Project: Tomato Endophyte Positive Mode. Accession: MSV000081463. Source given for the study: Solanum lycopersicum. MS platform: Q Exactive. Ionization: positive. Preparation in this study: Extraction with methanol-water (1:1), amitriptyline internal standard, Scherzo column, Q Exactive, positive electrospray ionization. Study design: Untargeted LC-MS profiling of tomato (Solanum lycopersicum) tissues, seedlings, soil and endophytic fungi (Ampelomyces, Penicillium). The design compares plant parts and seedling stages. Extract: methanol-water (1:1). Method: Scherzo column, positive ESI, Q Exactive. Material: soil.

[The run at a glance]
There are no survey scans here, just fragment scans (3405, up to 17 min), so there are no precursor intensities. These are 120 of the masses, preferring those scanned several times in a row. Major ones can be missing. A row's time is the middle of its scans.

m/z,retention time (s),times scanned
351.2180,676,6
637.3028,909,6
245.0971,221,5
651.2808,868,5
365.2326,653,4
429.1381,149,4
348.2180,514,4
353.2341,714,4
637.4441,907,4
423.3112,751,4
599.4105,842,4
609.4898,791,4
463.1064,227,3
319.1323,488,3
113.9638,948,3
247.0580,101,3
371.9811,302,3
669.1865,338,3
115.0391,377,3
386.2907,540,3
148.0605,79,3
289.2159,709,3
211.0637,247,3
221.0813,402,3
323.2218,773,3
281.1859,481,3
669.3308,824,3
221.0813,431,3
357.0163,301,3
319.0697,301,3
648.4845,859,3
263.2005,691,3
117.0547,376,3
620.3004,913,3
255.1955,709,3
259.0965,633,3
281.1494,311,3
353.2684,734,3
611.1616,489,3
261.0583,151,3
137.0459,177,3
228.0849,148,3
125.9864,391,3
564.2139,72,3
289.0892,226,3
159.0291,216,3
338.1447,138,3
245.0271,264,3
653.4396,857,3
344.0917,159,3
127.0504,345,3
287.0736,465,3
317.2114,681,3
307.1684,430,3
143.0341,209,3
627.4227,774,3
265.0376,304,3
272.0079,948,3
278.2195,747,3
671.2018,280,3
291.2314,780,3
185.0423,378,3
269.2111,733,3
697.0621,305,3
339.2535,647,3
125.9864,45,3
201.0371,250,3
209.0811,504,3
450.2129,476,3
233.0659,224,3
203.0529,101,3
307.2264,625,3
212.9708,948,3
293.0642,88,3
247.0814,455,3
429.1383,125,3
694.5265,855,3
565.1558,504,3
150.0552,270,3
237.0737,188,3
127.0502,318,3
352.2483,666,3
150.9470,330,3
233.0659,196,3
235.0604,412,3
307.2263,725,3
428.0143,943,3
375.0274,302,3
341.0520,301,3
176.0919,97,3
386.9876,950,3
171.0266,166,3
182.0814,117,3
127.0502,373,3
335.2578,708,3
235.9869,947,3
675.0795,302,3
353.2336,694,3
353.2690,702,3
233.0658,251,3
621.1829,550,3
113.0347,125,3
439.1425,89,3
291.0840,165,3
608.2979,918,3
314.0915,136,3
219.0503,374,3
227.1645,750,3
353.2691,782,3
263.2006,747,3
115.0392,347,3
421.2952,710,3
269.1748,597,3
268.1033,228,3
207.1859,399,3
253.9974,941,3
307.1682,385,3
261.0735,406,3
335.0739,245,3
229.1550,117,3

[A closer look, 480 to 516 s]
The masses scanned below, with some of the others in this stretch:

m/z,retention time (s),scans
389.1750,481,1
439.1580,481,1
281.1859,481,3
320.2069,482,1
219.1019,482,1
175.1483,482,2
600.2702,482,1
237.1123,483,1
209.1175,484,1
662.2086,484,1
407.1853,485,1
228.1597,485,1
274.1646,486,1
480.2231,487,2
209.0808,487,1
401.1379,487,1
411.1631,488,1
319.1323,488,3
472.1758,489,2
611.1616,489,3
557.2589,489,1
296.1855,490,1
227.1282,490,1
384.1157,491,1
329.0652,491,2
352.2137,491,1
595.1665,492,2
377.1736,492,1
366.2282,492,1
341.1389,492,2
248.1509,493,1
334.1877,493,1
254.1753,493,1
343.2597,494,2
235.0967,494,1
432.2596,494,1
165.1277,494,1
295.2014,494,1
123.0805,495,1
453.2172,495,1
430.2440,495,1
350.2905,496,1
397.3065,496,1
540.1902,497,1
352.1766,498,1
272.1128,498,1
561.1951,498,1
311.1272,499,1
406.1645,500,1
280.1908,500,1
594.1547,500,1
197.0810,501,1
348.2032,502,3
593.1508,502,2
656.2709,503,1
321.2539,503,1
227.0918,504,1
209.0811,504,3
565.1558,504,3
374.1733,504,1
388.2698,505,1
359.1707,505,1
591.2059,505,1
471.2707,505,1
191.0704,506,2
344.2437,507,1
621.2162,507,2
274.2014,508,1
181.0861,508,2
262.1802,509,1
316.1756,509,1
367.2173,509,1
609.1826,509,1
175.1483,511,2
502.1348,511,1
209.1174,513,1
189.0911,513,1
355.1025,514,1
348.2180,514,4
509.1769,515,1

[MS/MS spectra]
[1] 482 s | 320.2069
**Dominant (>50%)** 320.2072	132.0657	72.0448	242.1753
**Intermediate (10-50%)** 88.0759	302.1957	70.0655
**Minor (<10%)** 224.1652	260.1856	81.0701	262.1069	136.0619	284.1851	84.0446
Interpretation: Ion C15H30NO6+, likely [M+H]+ of C15H29NO6; structure open.
Peak formulas, by exact mass:
  70.0655 = C4H8N+
  72.0448 = C3H6NO+
  81.0701 = C6H9+
  84.0446 = C4H6NO+
  88.0759 = C4H10NO+
  132.0657 = C5H10NO3+
  224.1652 = C13H22NO2+
  242.1753 = C13H24NO3+ (loss of C2H6O3)
  260.1856 = C13H26NO4+ (loss of C2H4O2)
  284.1851 = C15H26NO4+ (loss of 2 H2O)
  302.1957 = C15H28NO5+ (loss of H2O)
  320.2072 = C15H30NO6+ (precursor)

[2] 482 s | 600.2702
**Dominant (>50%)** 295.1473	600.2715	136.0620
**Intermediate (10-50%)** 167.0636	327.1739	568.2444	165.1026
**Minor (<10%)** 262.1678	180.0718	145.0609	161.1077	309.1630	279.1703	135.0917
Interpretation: Precursor loses CH4O to 568.2444. Low-mass fragments fit 165.1026 C9H13N2O+, 161.1077 C10H13N2+, 145.0609 C5H9N2O3+, 136.0620 C5H6N5+. Commonly read as 136.0620 (protonated adenine), though other structures fit. No confident formula. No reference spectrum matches.

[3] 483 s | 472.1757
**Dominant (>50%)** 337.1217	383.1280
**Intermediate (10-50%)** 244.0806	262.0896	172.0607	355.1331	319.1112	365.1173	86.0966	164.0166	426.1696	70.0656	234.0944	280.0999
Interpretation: Precursor loses CH2O2 to 426.1696. Low-mass fragments fit 86.0966 C5H12N+, 70.0656 C4H8N+. Commonly read as 86.0966 (leucine or isoleucine immonium), 70.0656 (proline immonium), though other structures fit. No confident formula. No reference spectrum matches.

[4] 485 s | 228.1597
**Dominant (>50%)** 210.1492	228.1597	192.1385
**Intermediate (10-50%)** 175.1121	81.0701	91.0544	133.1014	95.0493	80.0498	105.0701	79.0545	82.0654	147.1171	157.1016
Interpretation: The ion is C12H22NO3+.
Peak formulas, by exact mass:
  79.0545 = C6H7+
  80.0498 = C5H6N+
  81.0701 = C6H9+
  82.0654 = C5H8N+
  91.0544 = C7H7+
  95.0493 = C6H7O+
  105.0701 = C8H9+
  133.1014 = C10H13+
  147.1171 = C11H15+
  157.1016 = C12H13+
  175.1121 = C12H15O+ (loss of 2 H2O + NH3)
  192.1385 = C12H18NO+ (loss of 2 H2O)
  210.1492 = C12H20NO2+ (loss of H2O)
  228.1597 = C12H22NO3+ (precursor)

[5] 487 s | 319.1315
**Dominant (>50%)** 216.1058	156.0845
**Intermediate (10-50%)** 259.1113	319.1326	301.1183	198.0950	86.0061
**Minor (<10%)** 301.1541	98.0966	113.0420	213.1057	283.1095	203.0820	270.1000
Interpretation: Ion C13H23N2O5S+, likely [M+H]+ of C13H22N2O5S; structure open. Likely class: Carboxylic acids and derivatives.
Peak formulas, by exact mass:
  86.0061 = C3H4NS+
  98.0966 = C6H12N+
  113.0420 = C6H9S+
  156.0845 = C8H14NS+
  198.0950 = C10H16NOS+
  203.0820 = C11H11N2O2+
  213.1057 = C10H17N2OS+
  216.1058 = C10H18NO2S+
  259.1113 = C11H19N2O3S+ (loss of C2H4O2)
  319.1326 = C13H23N2O5S+ (precursor)

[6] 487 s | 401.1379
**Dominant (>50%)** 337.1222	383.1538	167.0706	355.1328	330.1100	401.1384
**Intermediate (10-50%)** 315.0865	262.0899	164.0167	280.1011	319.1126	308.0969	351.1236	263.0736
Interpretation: Best ion formula, uncertain: C17H25N2O7S+.
Peak formulas, by exact mass:
  164.0167 = C8H6NOS+
  167.0706 = C9H11O3+
  262.0899 = C14H16NO2S+
  263.0736 = C14H15O3S+
  280.1011 = C14H18NO3S+
  308.0969 = C15H18NO4S+ (loss of C2H7NO3)
  319.1126 = C16H19N2O3S+
  337.1222 = C16H21N2O4S+ (loss of CH2O2 + H2O)
  351.1236 = C13H23N2O7S+ (loss of C4H2)
  355.1328 = C16H23N2O5S+ (loss of CH2O2)
  401.1384 = C17H25N2O7S+ (precursor)

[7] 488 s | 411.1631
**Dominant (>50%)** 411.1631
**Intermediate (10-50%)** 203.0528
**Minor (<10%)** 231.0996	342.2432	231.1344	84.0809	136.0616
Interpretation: Ion C18H28NaO9+, likely [M+Na]+ of C18H28O9; structure open.
Peak formulas, by exact mass:
  203.0528 = C6H12NaO6+
  231.0996 = C12H16NaO3+
  411.1631 = C18H28NaO9+ (precursor)
Ranked candidates for C18H28O9 [M+Na]+:
  beta-Glucopyranosyl-11-hydroxyjasmonic acid, CC(C=CCC1C(=O)CCC1CC(=O)O)OC1OC(CO)C(O)C(O)C1O, p=10%
  CC=CC(CC1C(=O)CCC1CC(=O)O)OC1OC(CO)C(O)C(O)C1O, p=8%
  none of these, p=82%

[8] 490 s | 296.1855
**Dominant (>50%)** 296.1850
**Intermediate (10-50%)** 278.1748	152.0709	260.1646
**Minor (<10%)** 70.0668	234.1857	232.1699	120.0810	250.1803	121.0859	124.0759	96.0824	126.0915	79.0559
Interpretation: Ion C16H26NO4+, likely [M+H]+ of C16H25NO4; structure open.
Peak formulas, by exact mass:
  120.0810 = C8H10N+
  121.0859 = C5H13O3+
  124.0759 = C7H10NO+
  126.0915 = C7H12NO+
  152.0709 = C8H10NO2+
  232.1699 = C15H22NO+ (loss of CH2O2 + H2O)
  234.1857 = C15H24NO+ (loss of CH2O3)
  250.1803 = C15H24NO2+ (loss of CH2O2)
  260.1646 = C16H22NO2+ (loss of 2 H2O)
  278.1748 = C16H24NO3+ (loss of H2O)
  296.1850 = C16H26NO4+ (precursor)

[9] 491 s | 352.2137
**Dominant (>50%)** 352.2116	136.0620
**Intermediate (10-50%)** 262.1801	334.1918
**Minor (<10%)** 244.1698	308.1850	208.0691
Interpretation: Low-mass fragments fit 136.0620 C5H6N5+. Commonly read as 136.0620 (protonated adenine), though other structures fit. Formula candidates: C20H26N5O+ 0.33. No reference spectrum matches.

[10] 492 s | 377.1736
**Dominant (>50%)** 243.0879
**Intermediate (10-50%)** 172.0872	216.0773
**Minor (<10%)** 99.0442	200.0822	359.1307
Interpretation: Low-mass fragments fit 172.0872 C10H10N3+, 99.0442 C5H7O2+. Formula candidates: C19H26ClN4O2+ 0.11. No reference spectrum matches.

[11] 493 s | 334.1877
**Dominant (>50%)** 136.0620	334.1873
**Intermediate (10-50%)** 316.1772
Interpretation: Ion C16H24N5O3+, likely [M+H]+ of C16H23N5O3; structure open.
Peak formulas, by exact mass:
  136.0620 = C5H6N5+
  316.1772 = C16H22N5O2+ (loss of H2O)
  334.1873 = C16H24N5O3+ (precursor)
Ranked candidates for C16H23N5O3 [M+H]+:
  O=C(O)CCCCCCCCCC(=O)Nc1ncnc2nc[nH]c12 (in silico), p=22%
  none of these, p=78%

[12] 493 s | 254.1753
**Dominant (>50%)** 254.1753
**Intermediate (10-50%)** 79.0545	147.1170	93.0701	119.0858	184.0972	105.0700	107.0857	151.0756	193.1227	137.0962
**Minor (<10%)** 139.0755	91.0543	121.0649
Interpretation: The ion is C14H24NO3+.
Peak formulas, by exact mass:
  79.0545 = C6H7+
  91.0543 = C7H7+
  93.0701 = C7H9+
  105.0700 = C8H9+
  107.0857 = C8H11+
  119.0858 = C9H11+
  121.0649 = C8H9O+
  137.0962 = C9H13O+
  139.0755 = C8H11O2+
  147.1170 = C11H15+
  151.0756 = C9H11O2+
  184.0972 = C9H14NO3+ (loss of C5H10)
  193.1227 = C12H17O2+ (loss of C2H7NO)
  254.1753 = C14H24NO3+ (precursor)

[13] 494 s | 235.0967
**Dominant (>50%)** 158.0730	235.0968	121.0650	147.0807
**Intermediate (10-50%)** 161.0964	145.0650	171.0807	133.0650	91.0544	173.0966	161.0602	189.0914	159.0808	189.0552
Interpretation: Ion C13H15O4+, likely [M+H]+ of C13H14O4; structure open.
Peak formulas, by exact mass:
  91.0544 = C7H7+
  121.0650 = C8H9O+
  133.0650 = C9H9O+
  145.0650 = C10H9O+ (loss of C3H6O3)
  147.0807 = C10H11O+ (loss of C3H4O3)
  158.0730 = C11H10O+•
  159.0808 = C11H11O+ (loss of C2H4O3)
  161.0602 = C10H9O2+ (loss of C3H6O2)
  161.0964 = C11H13O+ (loss of C2H2O3)
  171.0807 = C12H11O+ (loss of CH2O2 + H2O)
  173.0966 = C12H13O+ (loss of CH2O3)
  189.0552 = C11H9O3+ (loss of C2H6O)
  189.0914 = C12H13O2+ (loss of CH2O2)
  235.0968 = C13H15O4+ (precursor)

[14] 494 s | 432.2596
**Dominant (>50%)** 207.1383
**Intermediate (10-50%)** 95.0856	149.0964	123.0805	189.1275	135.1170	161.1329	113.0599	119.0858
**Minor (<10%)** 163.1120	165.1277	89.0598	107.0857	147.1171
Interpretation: Ion C21H38NO8+, likely [M+NH4]+ of C21H34O8; structure open.
Peak formulas, by exact mass:
  89.0598 = C4H9O2+
  95.0856 = C7H11+
  107.0857 = C8H11+
  113.0599 = C6H9O2+
  119.0858 = C9H11+
  123.0805 = C8H11O+
  135.1170 = C10H15+
  147.1171 = C11H15+
  149.0964 = C10H13O+
  161.1329 = C12H17+
  163.1120 = C11H15O+
  165.1277 = C11H17O+
  189.1275 = C13H17O+
  207.1383 = C13H19O2+

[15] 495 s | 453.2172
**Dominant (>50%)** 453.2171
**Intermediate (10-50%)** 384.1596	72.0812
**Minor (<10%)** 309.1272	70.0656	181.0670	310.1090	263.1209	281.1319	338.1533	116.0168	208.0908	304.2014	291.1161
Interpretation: Formula candidates: C21H33N4O5S+ 0.51. The first would be C21H32N4O5S as [M+H]+. Under C21H33N4O5S+: peaks explained: 384.1596 C17H26N3O5S+, 338.1533 C16H24N3O3S+, 309.1272 C15H21N2O3S+, 304.2014 C17H26N3O2+, 291.1161 C15H19N2O2S+, 281.1319 C14H21N2O2S+, 263.1209 C14H19N2OS+, 208.0908 C10H14N3S+, 116.0168 C4H6NOS+, 72.0812 C4H10N+, 70.0656 C4H8N+. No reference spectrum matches.

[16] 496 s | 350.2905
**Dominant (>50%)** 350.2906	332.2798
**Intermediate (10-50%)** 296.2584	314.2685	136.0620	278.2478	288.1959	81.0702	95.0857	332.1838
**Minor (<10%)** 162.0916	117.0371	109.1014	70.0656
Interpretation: Ion C18H40NO5+, likely [M+H]+ of C18H39NO5; structure open.
Peak formulas, by exact mass:
  70.0656 = C4H8N+
  81.0702 = C6H9+
  95.0857 = C7H11+
  109.1014 = C8H13+
  278.2478 = C18H32NO+
  296.2584 = C18H34NO2+ (loss of 3 H2O)
  314.2685 = C18H36NO3+ (loss of 2 H2O)
  332.2798 = C18H38NO4+ (loss of H2O)
  350.2906 = C18H40NO5+ (precursor)

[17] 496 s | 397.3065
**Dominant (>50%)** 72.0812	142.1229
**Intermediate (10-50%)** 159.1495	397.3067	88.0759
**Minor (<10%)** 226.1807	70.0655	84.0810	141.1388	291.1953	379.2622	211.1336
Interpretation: Ion C22H41N2O4+, likely [M+H]+ of C22H40N2O4; structure open.
Peak formulas, by exact mass:
  70.0655 = C4H8N+
  72.0812 = C4H10N+
  84.0810 = C5H10N+
  88.0759 = C4H10NO+
  141.1388 = C8H17N2+
  142.1229 = C8H16NO+
  159.1495 = C8H19N2O+
  211.1336 = C12H19O3+
  226.1807 = C13H24NO2+
  397.3067 = C22H41N2O4+ (precursor)

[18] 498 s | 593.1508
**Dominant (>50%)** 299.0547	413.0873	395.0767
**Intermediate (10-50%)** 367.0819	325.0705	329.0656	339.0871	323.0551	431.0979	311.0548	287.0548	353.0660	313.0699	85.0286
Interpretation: The ion is C27H29O15+.
Peak formulas, by exact mass:
  85.0286 = C4H5O2+
  287.0548 = C15H11O6+
  299.0547 = C16H11O6+
  311.0548 = C17H11O6+
  313.0699 = C17H13O6+
  323.0551 = C18H11O6+
  325.0705 = C18H13O6+
  329.0656 = C17H13O7+
  339.0871 = C19H15O6+
  353.0660 = C19H13O7+
  367.0819 = C20H15O7+
  395.0767 = C21H15O8+
  413.0873 = C21H17O9+
  431.0979 = C21H19O10+

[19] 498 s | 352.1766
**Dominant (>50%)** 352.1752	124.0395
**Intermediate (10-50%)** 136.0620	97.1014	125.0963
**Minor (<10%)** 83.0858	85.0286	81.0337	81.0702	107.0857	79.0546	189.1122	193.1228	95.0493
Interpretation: Low-mass fragments fit 136.0620 C5H6N5+, 125.0963 C8H13O+, 124.0395 C6H6NO2+, 107.0857 C8H11+, 97.1014 C7H13+, 95.0493 C6H7O+, 85.0286 C4H5O2+, 83.0858 C6H11+, 81.0702 C6H9+, 81.0337 C5H5O+, 79.0546 C6H7+. Commonly read as 136.0620 (protonated adenine), though other structures fit. Formula candidates: C19H22N5O2+ 0.31. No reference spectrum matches.

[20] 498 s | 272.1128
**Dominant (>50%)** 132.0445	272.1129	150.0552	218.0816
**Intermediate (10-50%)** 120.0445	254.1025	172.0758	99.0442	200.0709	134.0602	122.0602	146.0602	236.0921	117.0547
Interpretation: [M+H]+ of C12H17NO6, probably O=C(O)c1ccccc1NCC(O)C(O)C(O)CO. Likely class: Benzene and substituted derivatives.
Peak formulas, by exact mass:
  99.0442 = C5H7O2+
  117.0547 = C5H9O3+
  120.0445 = C7H6NO+
  122.0602 = C7H8NO+
  132.0445 = C8H6NO+
  134.0602 = C8H8NO+
  146.0602 = C9H8NO+
  150.0552 = C8H8NO2+
  172.0758 = C11H10NO+
  200.0709 = C12H10NO2+
  218.0816 = C12H12NO3+ (loss of 3 H2O)
  236.0921 = C12H14NO4+ (loss of 2 H2O)
  254.1025 = C12H16NO5+ (loss of H2O)
  272.1129 = C12H18NO6+ (precursor)
Ranked candidates for C12H17NO6 [M+H]+:
  O=C(O)c1ccccc1NCC(O)C(O)C(O)CO, p=70%
  none of these, p=30%

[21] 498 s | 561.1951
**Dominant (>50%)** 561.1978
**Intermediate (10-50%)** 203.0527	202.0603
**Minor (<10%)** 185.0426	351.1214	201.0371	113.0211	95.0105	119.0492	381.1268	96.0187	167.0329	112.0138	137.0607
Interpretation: Tentatively COc1cc(C(OC2OC(CO)C(O)C(O)C2O)C(CO)Oc2ccc(C=CCO)cc2OC)ccc1O or a related isomer (C26H34O12, [M+Na]+). Likely class: Organooxygen compounds.
Peak formulas, by exact mass:
  95.0105 = C3H4NaO2+
  113.0211 = C3H6NaO3+
  119.0492 = C8H7O+
  137.0607 = C8H9O2+
  185.0426 = C6H10NaO5+
  201.0371 = C6H10NaO6+
  202.0603 = C10H11NaO3+•
  203.0527 = C6H12NaO6+
  351.1214 = C19H20NaO5+
  561.1978 = C26H34NaO12+ (precursor)
Ranked candidates for C26H34O12 [M+Na]+:
  COc1cc(C(OC2OC(CO)C(O)C(O)C2O)C(CO)Oc2ccc(C=CCO)cc2OC)ccc1O, p=23%
  COc1ccc(C(OC2OC(CO)C(O)C(O)C2O)C(CO)Oc2ccc(C=CCO)cc2OC)cc1O, p=10%
  Citrusin A, COc1cc(C=CCO)ccc1OC(CO)C(O)c1ccc(OC2OC(CO)C(O)C(O)C2O)c(OC)c1, p=6%
  COc1cc(C(O)C(COC2OC(CO)C(O)C(O)C2O)Oc2ccc(C=CCO)cc2OC)ccc1O, p=5%
  none of these, p=56%

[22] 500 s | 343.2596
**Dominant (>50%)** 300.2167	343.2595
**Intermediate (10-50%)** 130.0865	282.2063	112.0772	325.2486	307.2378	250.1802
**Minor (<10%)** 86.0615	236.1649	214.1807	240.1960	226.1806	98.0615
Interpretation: Ion C18H35N2O4+, likely [M+H]+ of C18H34N2O4; structure open.
Peak formulas, by exact mass:
  130.0865 = C6H12NO2+
  214.1807 = C12H24NO2+
  226.1806 = C13H24NO2+
  240.1960 = C14H26NO2+
  250.1802 = C15H24NO2+
  282.2063 = C16H28NO3+ (loss of C2H7NO)
  300.2167 = C16H30NO4+ (loss of C2H5N)
  307.2378 = C18H31N2O2+ (loss of 2 H2O)
  325.2486 = C18H33N2O3+ (loss of H2O)
  343.2595 = C18H35N2O4+ (precursor)

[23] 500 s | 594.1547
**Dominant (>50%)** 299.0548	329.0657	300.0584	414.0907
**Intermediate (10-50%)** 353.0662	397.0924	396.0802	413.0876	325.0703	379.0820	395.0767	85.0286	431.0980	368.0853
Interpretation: Ion C27H29O15+, likely [M+H]+ of C27H28O15; structure open. Likely class: Flavonoids. The selected precursor is its M+1 isotope peak.

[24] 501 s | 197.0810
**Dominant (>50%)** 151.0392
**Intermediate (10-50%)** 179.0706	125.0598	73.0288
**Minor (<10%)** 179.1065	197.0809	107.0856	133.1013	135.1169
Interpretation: [M+H]+ of C10H12O4; best candidate, uncertain: beta-Hydroxypropiovanillone, COc1cc(C(=O)CCO)ccc1O.
Peak formulas, by exact mass:
  73.0288 = C3H5O2+
  107.0856 = C8H11+ (loss of C2H2O4)
  125.0598 = C7H9O2+ (loss of C3H4O2)
  151.0392 = C8H7O3+ (loss of C2H6O)
  179.0706 = C10H11O3+ (loss of H2O)
  197.0809 = C10H13O4+ (precursor)
Ranked candidates for C10H12O4 [M+H]+:
  beta-Hydroxypropiovanillone, COc1cc(C(=O)CCO)ccc1O, p=57%
  3-hydroxy-1-(3-hydroxy-4-methoxyphenyl)propan-1-one, COc1ccc(C(=O)CCO)cc1O, p=3%
  none of these, p=40%

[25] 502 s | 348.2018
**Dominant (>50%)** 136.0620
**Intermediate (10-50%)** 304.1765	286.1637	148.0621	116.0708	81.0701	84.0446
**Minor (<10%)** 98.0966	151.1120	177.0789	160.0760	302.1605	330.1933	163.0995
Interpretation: Best ion formula, uncertain: C17H26N5O3+. A better scan would help confirm this.
Peak formulas, by exact mass:
  81.0701 = C6H9+
  84.0446 = C4H6NO+
  98.0966 = C6H12N+
  116.0708 = C5H10NO2+
  136.0620 = C5H6N5+
  148.0621 = C6H6N5+
  151.1120 = C10H15O+
  160.0760 = C10H10NO+
  302.1605 = C15H20N5O2+ (loss of C2H6O)
  304.1765 = C15H22N5O2+ (loss of C2H4O)
  330.1933 = C17H24N5O2+ (loss of H2O)

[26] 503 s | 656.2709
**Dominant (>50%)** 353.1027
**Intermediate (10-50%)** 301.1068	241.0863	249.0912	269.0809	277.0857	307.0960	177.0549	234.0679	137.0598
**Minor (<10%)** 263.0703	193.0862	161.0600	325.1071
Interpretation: Ion C34H42NO12+, likely [M+NH4]+ of C34H38O12; structure open.
Peak formulas, by exact mass:
  137.0598 = C8H9O2+
  161.0600 = C10H9O2+
  177.0549 = C10H9O3+
  193.0862 = C11H13O3+
  234.0679 = C16H10O2+•
  241.0863 = C15H13O3+
  249.0912 = C17H13O2+
  263.0703 = C17H11O3+
  269.0809 = C16H13O4+
  277.0857 = C18H13O3+
  301.1068 = C17H17O5+
  307.0960 = C19H15O4+
  325.1071 = C19H17O5+
  353.1027 = C20H17O6+

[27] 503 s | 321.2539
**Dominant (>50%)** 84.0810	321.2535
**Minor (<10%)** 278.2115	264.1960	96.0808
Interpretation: The ion is C19H33N2O2+.
Peak formulas, by exact mass:
  84.0810 = C5H10N+
  96.0808 = C6H10N+
  264.1960 = C16H26NO2+ (loss of C3H7N)
  278.2115 = C17H28NO2+ (loss of C2H5N)
  321.2535 = C19H33N2O2+ (precursor)

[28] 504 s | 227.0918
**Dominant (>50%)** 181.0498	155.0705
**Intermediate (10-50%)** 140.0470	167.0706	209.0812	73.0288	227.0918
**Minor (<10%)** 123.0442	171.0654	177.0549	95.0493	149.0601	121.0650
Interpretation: Tentatively COc1cc(C(=O)CCO)cc(OC)c1O or a related isomer (C11H14O5, [M+H]+). Likely class: Organooxygen compounds.
Peak formulas, by exact mass:
  73.0288 = C3H5O2+
  95.0493 = C6H7O+
  121.0650 = C8H9O+
  123.0442 = C7H7O2+
  140.0470 = C7H8O3+•
  149.0601 = C9H9O2+ (loss of C2H6O3)
  155.0705 = C8H11O3+ (loss of C3H4O2)
  167.0706 = C9H11O3+ (loss of C2H4O2)
  171.0654 = C8H11O4+ (loss of C3H4O)
  177.0549 = C10H9O3+
  181.0498 = C9H9O4+ (loss of C2H6O)
  209.0812 = C11H13O4+ (loss of H2O)
  227.0918 = C11H15O5+ (precursor)
Ranked candidates for C11H14O5 [M+H]+:
  COc1cc(C(=O)CCO)cc(OC)c1O, p=20%
  none of these, p=80%

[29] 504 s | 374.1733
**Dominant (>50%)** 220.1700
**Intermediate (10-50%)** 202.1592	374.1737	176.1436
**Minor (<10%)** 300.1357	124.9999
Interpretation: Formula candidates: C17H29NO6P+ 0.17. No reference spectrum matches.

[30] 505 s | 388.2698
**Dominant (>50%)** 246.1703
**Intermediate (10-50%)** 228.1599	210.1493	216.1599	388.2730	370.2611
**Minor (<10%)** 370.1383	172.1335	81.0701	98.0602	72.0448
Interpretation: Ion C20H38NO6+, likely [M+H]+ of C20H37NO6; structure open.
Peak formulas, by exact mass:
  72.0448 = C3H6NO+
  81.0701 = C6H9+
  98.0602 = C5H8NO+
  172.1335 = C9H18NO2+
  210.1493 = C12H20NO2+
  216.1599 = C11H22NO3+
  228.1599 = C12H22NO3+
  246.1703 = C12H24NO4+
  388.2730 = C20H38NO6+ (precursor)

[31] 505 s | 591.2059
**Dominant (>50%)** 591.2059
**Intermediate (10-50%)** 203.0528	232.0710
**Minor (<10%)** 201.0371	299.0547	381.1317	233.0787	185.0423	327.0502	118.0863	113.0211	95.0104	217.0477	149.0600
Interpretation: Ion C27H36NaO13+, likely [M+Na]+ of C27H36O13; structure open.
Peak formulas, by exact mass:
  95.0104 = C3H4NaO2+
  113.0211 = C3H6NaO3+
  149.0600 = C9H9O2+
  185.0423 = C6H10NaO5+
  201.0371 = C6H10NaO6+
  203.0528 = C6H12NaO6+
  217.0477 = C10H10NaO4+
  232.0710 = C11H13NaO4+•
  233.0787 = C11H14NaO4+
  299.0547 = C16H11O6+
  381.1317 = C20H22NaO6+
  591.2059 = C27H36NaO13+ (precursor)
Ranked candidates for C27H36O13 [M+Na]+:
  Guaiacylglycerol beta-sinapyl ether 7-O-glucoside, COc1cc(C(OC2OC(CO)C(O)C(O)C2O)C(CO)Oc2c(OC)cc(C=CCO)cc2OC)ccc1O, p=46%
  COc1cc(C=CCO)ccc1OC(CO)C(OC1OC(CO)C(O)C(O)C1O)c1cc(OC)c(O)c(OC)c1, p=13%
  Citrusin B, COc1cc(C(O)C(CO)Oc2c(OC)cc(C=CCO)cc2OC)ccc1OC1OC(CO)C(O)C(O)C1O, p=6%
  none of these, p=35%

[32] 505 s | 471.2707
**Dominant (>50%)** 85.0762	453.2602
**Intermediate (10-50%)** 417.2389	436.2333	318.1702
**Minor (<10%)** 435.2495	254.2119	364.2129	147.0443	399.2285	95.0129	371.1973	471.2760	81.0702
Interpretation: Best ion formula, uncertain: C23H39N2O8+.
Peak formulas, by exact mass:
  81.0702 = C6H9+
  85.0762 = C4H9N2+
  95.0129 = C5H3O2+
  147.0443 = C9H7O2+
  254.2119 = C15H28NO2+
  364.2129 = C20H30NO5+
  371.1973 = C21H27N2O4+
  399.2285 = C23H31N2O4+
  417.2389 = C23H33N2O5+ (loss of 3 H2O)
  435.2495 = C23H35N2O6+ (loss of 2 H2O)
  436.2333 = C23H34NO7+ (loss of H2O + NH3)
  453.2602 = C23H37N2O7+ (loss of H2O)
  471.2760 = C23H39N2O8+ (precursor)

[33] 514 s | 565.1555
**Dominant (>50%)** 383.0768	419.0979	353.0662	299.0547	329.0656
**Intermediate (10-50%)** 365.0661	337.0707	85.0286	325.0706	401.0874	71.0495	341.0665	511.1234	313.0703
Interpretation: Ion C26H29O14+, likely [M+H]+ of C26H28O14; structure open. Likely class: Flavonoids.
Peak formulas, by exact mass:
  71.0495 = C4H7O+
  85.0286 = C4H5O2+
  299.0547 = C16H11O6+
  313.0703 = C17H13O6+
  325.0706 = C18H13O6+
  329.0656 = C17H13O7+
  337.0707 = C19H13O6+
  341.0665 = C18H13O7+
  353.0662 = C19H13O7+
  383.0768 = C20H15O8+
  401.0874 = C20H17O9+
  419.0979 = C20H19O10+
  511.1234 = C26H23O11+ (loss of 3 H2O)
Ranked candidates for C26H28O14 [M+H]+:
  CC1OC(OC2C(c3c(O)cc4oc(-c5ccc(O)c(O)c5)cc(=O)c4c3O)OC(CO)C2O)C(O)C(O)C1O, p=6%
  6-C-[2-O-rhamnopyranosyl-(1''->2')]-xylopyranosylluteolin, CC1OC(OC2C(c3c(O)cc4oc(-c5ccc(O)c(O)c5)cc(=O)c4c3O)OCC(O)C2O)C(O)C(O)C1O, p=4%
  none of these, p=90%

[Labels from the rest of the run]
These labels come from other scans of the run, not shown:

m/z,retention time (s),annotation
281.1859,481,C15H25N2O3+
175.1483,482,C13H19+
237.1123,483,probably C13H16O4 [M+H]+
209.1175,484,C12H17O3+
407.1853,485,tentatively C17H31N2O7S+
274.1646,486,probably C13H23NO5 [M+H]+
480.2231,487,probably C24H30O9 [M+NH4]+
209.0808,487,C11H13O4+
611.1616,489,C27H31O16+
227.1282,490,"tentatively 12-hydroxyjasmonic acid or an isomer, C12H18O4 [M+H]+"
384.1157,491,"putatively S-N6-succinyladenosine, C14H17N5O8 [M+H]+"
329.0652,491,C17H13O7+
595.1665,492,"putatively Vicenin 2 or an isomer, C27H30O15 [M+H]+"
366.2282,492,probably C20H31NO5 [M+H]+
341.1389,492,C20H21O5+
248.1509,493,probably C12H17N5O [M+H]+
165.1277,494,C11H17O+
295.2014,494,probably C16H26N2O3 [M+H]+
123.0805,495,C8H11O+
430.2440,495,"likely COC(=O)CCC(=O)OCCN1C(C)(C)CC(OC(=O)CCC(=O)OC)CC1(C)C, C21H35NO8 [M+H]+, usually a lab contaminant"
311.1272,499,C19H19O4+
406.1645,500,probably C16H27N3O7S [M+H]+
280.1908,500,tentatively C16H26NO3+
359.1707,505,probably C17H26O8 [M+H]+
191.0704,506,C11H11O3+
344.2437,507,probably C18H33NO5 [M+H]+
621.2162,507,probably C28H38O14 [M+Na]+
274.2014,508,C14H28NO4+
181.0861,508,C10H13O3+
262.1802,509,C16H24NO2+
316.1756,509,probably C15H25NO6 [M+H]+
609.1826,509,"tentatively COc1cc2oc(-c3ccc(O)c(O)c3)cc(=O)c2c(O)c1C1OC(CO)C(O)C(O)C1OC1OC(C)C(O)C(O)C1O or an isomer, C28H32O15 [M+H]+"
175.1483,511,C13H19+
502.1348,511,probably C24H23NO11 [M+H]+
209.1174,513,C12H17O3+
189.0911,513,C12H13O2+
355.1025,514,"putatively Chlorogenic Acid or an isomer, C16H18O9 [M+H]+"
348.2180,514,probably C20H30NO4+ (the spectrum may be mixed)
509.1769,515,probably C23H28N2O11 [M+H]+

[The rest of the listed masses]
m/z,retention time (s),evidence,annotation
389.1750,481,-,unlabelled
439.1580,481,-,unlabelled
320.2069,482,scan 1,probably C15H29NO6 [M+H]+
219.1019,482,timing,probably [M+H-H2O]+ of the molecule that gives 237.1123 (C13H16O4)
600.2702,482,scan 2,unlabelled
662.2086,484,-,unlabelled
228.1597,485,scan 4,C12H22NO3+
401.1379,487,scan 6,tentatively C17H25N2O7S+
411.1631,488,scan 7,probably C18H28O9 [M+Na]+
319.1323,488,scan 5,probably C13H22N2O5S [M+H]+
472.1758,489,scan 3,unlabelled
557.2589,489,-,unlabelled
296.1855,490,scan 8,probably C16H25NO4 [M+H]+
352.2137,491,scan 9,unlabelled
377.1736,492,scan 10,unlabelled
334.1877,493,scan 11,probably C16H23N5O3 [M+H]+
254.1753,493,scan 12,C14H24NO3+
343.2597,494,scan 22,probably C18H34N2O4 [M+H]+
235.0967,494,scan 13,probably C13H14O4 [M+H]+
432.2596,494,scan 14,probably C21H34O8 [M+NH4]+
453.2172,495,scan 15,unlabelled
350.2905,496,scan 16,probably C18H39NO5 [M+H]+
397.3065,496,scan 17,probably C22H40N2O4 [M+H]+
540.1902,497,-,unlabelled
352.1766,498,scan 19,unlabelled
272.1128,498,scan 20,"likely O=C(O)c1ccccc1NCC(O)C(O)C(O)CO, C12H17NO6 [M+H]+"
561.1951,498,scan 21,"tentatively COc1cc(C(OC2OC(CO)C(O)C(O)C2O)C(CO)Oc2ccc(C=CCO)cc2OC)ccc1O or an isomer, C26H34O12 [M+Na]+"
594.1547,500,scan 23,perhaps an isotope peak of C27H29O15+
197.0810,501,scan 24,"tentatively beta-Hydroxypropiovanillone, C10H12O4 [M+H]+"
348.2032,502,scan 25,tentatively C17H26N5O3+
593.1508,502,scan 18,C27H29O15+
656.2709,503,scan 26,probably C34H38O12 [M+NH4]+
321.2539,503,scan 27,C19H33N2O2+
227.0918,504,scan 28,"tentatively COc1cc(C(=O)CCO)cc(OC)c1O or an isomer, C11H14O5 [M+H]+"
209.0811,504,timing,probably [M+H-H2O]+ of the molecule that gives 227.0918 (tentatively COc1cc(C(=O)CCO)cc(OC)c1O or an isomer)
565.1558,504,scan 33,probably C26H28O14 [M+H]+
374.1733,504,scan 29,unlabelled
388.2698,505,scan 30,probably C20H37NO6 [M+H]+
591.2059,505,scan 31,probably C27H36O13 [M+Na]+
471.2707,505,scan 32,tentatively C23H39N2O8+
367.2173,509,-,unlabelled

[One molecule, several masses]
- At 483 s, 2 masses probably come from one molecule, C13H16O4: 237.1123 [M+H]+ and 219.1019 [M+H-H2O]+.
- At 504 s, 2 masses probably come from one molecule, tentatively COc1cc(C(=O)CCO)cc(OC)c1O or an isomer (C11H14O5): 227.0918 [M+H]+ and 209.0811 [M+H-H2O]+.